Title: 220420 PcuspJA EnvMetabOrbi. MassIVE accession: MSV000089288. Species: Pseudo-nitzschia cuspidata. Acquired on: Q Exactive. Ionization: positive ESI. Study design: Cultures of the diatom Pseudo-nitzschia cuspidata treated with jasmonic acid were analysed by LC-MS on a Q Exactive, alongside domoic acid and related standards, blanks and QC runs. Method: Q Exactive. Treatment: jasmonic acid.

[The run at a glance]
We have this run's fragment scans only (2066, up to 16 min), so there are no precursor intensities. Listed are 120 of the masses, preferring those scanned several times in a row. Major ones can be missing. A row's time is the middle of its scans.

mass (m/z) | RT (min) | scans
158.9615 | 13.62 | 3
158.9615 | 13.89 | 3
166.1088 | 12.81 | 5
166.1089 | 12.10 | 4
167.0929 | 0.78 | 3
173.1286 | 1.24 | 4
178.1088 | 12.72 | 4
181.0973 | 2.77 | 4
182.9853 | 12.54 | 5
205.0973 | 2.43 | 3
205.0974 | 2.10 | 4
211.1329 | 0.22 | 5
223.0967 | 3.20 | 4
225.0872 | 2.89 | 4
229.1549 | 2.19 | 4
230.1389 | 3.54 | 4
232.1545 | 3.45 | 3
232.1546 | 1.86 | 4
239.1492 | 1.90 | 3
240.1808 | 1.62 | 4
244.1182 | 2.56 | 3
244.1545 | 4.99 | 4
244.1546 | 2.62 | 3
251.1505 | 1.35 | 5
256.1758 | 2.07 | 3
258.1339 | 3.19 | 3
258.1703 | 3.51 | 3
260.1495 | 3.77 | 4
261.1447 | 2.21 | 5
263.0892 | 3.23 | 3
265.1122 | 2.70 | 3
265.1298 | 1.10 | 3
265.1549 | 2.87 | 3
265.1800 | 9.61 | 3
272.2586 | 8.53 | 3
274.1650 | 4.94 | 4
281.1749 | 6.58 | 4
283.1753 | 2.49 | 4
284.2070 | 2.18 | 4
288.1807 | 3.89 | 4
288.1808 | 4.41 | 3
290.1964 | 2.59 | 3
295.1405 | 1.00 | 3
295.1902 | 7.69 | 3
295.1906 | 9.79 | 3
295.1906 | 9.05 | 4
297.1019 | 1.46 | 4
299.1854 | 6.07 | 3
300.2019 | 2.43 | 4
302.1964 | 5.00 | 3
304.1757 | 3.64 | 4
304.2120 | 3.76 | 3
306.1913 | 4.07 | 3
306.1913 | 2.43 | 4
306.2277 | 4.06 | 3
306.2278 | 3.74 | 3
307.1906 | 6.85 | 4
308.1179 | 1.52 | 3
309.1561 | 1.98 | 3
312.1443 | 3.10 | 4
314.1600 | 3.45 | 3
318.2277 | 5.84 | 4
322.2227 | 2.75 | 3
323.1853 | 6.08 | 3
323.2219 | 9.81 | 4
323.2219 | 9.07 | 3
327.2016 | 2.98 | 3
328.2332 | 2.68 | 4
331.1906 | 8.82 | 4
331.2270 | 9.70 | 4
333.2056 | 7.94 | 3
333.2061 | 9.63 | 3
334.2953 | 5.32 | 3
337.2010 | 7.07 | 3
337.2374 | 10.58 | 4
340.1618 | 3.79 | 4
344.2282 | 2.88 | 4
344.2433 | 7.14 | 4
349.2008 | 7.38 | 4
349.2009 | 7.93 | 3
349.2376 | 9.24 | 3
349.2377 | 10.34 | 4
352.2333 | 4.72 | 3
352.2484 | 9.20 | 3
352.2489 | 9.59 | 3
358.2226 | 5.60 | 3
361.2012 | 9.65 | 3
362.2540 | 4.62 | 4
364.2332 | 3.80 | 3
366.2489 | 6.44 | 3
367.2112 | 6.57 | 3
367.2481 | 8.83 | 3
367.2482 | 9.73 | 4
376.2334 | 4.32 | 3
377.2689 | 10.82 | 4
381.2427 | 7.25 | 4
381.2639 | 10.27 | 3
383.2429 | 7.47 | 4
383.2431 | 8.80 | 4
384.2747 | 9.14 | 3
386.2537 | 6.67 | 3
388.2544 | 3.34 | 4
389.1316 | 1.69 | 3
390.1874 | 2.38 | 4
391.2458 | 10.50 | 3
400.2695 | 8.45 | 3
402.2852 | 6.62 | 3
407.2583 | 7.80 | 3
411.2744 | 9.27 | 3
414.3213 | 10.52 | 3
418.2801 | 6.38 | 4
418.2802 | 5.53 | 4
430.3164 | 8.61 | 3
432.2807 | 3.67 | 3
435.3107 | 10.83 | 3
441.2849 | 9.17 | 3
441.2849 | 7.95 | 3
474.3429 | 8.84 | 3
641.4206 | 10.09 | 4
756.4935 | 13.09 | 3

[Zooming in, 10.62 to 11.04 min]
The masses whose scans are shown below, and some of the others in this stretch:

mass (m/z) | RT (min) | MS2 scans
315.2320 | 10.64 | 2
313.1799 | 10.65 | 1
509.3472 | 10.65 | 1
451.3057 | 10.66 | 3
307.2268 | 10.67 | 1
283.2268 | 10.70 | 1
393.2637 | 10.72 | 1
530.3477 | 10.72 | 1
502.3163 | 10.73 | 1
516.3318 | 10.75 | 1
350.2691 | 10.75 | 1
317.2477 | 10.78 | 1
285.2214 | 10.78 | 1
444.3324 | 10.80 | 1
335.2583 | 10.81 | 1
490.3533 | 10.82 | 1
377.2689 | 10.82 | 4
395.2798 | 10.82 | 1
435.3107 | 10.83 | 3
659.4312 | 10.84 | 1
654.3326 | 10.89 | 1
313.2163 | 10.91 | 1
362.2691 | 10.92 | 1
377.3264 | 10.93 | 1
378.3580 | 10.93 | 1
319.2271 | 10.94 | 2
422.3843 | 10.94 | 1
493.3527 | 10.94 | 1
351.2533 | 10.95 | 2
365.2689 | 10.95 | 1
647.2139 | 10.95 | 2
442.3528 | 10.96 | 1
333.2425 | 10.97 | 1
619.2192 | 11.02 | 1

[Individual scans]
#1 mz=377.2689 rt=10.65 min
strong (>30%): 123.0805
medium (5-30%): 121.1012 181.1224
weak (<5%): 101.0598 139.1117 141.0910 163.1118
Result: Ion formula C23H37O4+; adduct and structure open.

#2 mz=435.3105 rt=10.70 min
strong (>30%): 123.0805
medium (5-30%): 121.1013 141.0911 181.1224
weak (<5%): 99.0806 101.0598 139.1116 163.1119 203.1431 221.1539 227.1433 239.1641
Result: Ion formula probably C26H43O5+.

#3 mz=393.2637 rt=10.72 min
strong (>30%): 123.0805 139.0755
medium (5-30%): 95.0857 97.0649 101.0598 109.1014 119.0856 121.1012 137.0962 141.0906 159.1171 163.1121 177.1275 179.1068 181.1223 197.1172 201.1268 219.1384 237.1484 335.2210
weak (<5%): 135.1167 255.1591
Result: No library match. Ranked ion formulas (unconfirmed): C23H37O5+ 0.83. By mass alone: 139.0755 C8H11O2+, 119.0856 C9H11+, 109.1014 C8H13+, 101.0598 C5H9O2+, 95.0857 C7H11+.

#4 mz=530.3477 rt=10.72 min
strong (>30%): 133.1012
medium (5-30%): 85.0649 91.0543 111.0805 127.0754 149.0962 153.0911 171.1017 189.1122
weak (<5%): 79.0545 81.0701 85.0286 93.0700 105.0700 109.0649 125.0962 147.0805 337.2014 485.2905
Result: Ion formula C31H48NO6+; adduct and structure open. Likely class: Benzene and substituted derivatives.

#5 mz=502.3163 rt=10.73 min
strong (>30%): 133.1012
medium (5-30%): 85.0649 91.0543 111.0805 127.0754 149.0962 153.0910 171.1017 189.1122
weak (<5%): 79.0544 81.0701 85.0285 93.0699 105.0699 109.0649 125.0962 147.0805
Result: Level 3: C29H40O6 | [M+NH4]+ | CCCc1ccc(C2OC(C(O)CO)C3OC(c4ccc(CCC)cc4)OC(CCC)C3O2)cc1 or isomer. Class: Benzene and substituted derivatives.

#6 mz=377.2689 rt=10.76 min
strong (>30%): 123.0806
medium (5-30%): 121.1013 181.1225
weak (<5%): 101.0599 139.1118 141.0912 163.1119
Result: Ion formula C23H37O4+; adduct and structure open.

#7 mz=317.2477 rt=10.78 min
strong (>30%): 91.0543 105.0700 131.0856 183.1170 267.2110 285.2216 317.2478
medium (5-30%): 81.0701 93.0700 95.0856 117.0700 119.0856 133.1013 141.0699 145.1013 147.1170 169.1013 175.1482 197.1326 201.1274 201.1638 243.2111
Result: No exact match. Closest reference: FA 20:4;O ([M+H-H2O]+ 303.2319), shifted by +14.0157 (+CH2). (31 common, 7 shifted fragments) Ion formula C21H33O2+. Most simply one more CH2 (methylated form or homolog), position undetermined. The scaffold is a hypothesis.

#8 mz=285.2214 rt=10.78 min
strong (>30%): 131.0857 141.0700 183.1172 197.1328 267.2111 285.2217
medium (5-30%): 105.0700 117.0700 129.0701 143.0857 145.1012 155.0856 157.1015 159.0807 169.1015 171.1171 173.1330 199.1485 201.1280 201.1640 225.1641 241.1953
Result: Ion formula C20H29O+; adduct and structure open.

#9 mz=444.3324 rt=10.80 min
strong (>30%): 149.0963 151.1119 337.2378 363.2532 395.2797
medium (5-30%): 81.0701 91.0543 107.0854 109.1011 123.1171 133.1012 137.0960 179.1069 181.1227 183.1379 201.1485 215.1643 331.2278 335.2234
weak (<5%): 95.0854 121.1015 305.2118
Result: C24H46NO6+; most likely C24H42O6 as [M+NH4]+. No structure assigned.

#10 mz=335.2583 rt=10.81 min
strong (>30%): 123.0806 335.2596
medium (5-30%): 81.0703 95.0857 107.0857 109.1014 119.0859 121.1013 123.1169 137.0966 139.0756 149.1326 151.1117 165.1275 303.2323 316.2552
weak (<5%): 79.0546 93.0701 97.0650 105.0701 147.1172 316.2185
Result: Ion formula C21H35O3+; adduct and structure open.

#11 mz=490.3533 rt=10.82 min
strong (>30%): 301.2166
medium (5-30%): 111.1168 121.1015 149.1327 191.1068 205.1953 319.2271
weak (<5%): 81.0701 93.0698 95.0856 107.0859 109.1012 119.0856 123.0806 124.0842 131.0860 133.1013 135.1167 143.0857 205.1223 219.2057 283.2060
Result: Ion formula probably C29H48NO5+.

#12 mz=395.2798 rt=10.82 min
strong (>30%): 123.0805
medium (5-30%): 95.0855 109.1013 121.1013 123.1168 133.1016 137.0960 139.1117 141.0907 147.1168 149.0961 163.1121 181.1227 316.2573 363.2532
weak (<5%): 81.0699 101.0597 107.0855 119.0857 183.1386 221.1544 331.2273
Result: C23H39O5+; most likely C23H38O5 as [M+H]+. No structure assigned.
Candidates for C23H38O5 [M+H]+, with the chance of each: tylactone, CCC1CC(C)C(=O)C=CC(C)=CC(C)C(CC)OC(=O)CC(O)C(C)C1O (10%); not listed (90%)

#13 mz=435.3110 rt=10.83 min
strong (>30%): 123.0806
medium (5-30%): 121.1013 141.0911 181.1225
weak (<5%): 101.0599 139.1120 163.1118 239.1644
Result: Ion formula probably C26H43O5+.

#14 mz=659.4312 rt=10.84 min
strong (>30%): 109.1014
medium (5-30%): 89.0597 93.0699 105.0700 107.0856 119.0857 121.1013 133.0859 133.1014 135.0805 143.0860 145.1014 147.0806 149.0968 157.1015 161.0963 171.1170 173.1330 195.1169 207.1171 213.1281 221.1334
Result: Fucoxanthin, C42H58O6, [M+H]+, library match (level 2). SMILES CC(=O)OC1CC(C)(C)C(=C=CC(C)=CC=CC(C)=CC=CC=C(C)C=CC=C(C)C(=O)CC23OC2(C)CC(O)CC3(C)C)C(C)(O)C1. Belongs to Prenol lipids.

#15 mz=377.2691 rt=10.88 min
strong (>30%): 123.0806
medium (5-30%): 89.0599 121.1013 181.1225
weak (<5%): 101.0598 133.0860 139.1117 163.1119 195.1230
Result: Ion formula C23H37O4+; adduct and structure open.

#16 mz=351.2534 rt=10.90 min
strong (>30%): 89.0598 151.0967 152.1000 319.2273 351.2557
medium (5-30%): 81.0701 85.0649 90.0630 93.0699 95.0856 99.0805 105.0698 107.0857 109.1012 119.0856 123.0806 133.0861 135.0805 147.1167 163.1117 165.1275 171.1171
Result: C21H35O4+; most likely C21H34O4 as [M+H]+. No structure assigned.

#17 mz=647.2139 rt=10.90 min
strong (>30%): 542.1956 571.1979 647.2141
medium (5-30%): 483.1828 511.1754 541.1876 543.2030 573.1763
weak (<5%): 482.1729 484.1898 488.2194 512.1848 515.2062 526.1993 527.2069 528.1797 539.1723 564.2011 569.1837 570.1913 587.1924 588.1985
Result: C36H31N4O8+; most likely C36H30N4O8 as [M+H]+. No structure assigned. Likely class: Tetrapyrroles and derivatives.

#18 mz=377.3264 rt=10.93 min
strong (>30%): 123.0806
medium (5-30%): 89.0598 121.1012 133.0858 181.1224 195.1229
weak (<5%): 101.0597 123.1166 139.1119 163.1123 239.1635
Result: C21H45O5+; most likely C21H44O5 as [M+H]+. No structure assigned. Likely class: Organooxygen compounds.
Candidates for C21H44O5 [M+H]+, with the chance of each: 2-[2-[2-(2-tridecoxyethoxy)ethoxy]ethoxy]ethanol, CCCCCCCCCCCCCOCCOCCOCCOCCO (51%); not listed (49%)

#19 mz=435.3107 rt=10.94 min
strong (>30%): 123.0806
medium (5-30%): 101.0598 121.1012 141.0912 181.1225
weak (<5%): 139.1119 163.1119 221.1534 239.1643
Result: Ion formula probably C26H43O5+.

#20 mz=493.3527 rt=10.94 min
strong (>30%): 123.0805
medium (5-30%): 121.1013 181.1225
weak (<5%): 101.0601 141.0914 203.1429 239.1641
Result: Ion formula probably C29H49O6+.

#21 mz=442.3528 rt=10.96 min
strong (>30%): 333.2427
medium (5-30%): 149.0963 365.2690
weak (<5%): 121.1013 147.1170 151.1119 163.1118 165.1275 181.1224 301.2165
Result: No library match. Ranked ion formulas (unconfirmed): C25H48NO5+ 0.22. By mass alone: 149.0963 C10H13O+.

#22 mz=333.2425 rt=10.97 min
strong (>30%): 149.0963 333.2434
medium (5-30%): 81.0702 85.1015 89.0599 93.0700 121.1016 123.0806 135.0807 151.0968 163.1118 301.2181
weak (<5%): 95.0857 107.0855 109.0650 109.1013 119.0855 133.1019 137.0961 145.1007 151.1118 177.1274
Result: Comes out with scan 16, and the two masses fit one molecule, C21H34O4, as [M+H]+ there and [M+H-H2O]+ here. So this ion is probably C21H33O3+.

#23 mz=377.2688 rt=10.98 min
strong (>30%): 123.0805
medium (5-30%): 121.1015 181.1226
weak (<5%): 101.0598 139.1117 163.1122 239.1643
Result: Ion formula C23H37O4+; adduct and structure open.

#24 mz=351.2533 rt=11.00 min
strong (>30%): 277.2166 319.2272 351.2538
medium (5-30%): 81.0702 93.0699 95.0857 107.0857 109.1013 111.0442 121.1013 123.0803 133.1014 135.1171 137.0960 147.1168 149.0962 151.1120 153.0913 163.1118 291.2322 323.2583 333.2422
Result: Ion formula C21H35O4+; adduct and structure open.

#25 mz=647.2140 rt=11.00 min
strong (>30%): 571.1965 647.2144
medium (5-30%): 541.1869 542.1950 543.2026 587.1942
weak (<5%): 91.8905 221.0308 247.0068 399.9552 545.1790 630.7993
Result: C36H31N4O8+; most likely C36H30N4O8 as [M+H]+. No structure assigned. Likely class: Tetrapyrroles and derivatives. This scan alone may not settle the call.

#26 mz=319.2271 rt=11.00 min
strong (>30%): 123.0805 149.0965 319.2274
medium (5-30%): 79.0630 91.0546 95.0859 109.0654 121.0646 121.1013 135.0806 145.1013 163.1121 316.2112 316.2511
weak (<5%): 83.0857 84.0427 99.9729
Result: Ion formula C20H31O3+; adduct and structure open.

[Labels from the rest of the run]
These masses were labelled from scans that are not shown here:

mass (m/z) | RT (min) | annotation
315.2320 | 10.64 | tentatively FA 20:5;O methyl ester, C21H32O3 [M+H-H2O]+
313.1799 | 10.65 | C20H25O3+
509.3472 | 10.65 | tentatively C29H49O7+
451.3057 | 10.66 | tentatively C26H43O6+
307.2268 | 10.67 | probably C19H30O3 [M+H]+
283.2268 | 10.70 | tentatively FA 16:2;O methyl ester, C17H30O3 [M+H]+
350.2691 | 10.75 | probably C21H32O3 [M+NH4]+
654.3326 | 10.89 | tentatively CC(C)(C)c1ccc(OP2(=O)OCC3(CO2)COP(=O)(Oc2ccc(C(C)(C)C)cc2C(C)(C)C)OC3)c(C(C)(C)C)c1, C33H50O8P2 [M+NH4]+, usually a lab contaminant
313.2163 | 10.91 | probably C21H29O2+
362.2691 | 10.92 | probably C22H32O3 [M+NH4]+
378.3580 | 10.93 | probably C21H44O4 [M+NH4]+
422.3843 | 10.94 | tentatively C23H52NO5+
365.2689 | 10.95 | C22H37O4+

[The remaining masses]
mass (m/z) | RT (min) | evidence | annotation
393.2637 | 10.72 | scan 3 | not assigned
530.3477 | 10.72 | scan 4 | C31H48NO6+
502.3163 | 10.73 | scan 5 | tentatively CCCc1ccc(C2OC(C(O)CO)C3OC(c4ccc(CCC)cc4)OC(CCC)C3O2)cc1 or an isomer, C29H40O6 [M+NH4]+
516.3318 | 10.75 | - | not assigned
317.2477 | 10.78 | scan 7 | C21H33O2+
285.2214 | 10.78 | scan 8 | C20H29O+
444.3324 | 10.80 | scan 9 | probably C24H42O6 [M+NH4]+
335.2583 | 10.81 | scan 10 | C21H35O3+
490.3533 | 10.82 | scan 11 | tentatively C29H48NO5+
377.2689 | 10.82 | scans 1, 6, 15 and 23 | C23H37O4+
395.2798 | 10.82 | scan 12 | probably C23H38O5 [M+H]+
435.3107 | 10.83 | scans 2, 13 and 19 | tentatively C26H43O5+
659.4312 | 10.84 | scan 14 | putatively Fucoxanthin, C42H58O6 [M+H]+
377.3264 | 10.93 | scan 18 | probably C21H44O5 [M+H]+
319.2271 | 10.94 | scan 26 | C20H31O3+
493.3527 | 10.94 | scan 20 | tentatively C29H49O6+
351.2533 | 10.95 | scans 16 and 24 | probably C21H34O4 [M+H]+
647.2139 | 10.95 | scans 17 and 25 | probably C36H30N4O8 [M+H]+
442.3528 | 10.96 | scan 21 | not assigned
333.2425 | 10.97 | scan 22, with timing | probably [M+H-H2O]+ of the molecule that gives 351.2533 (C21H34O4)
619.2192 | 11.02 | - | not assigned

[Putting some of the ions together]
- At 10.95 min, 2 masses probably come from one molecule, C21H34O4: 351.2533 [M+H]+ and 333.2425 [M+H-H2O]+.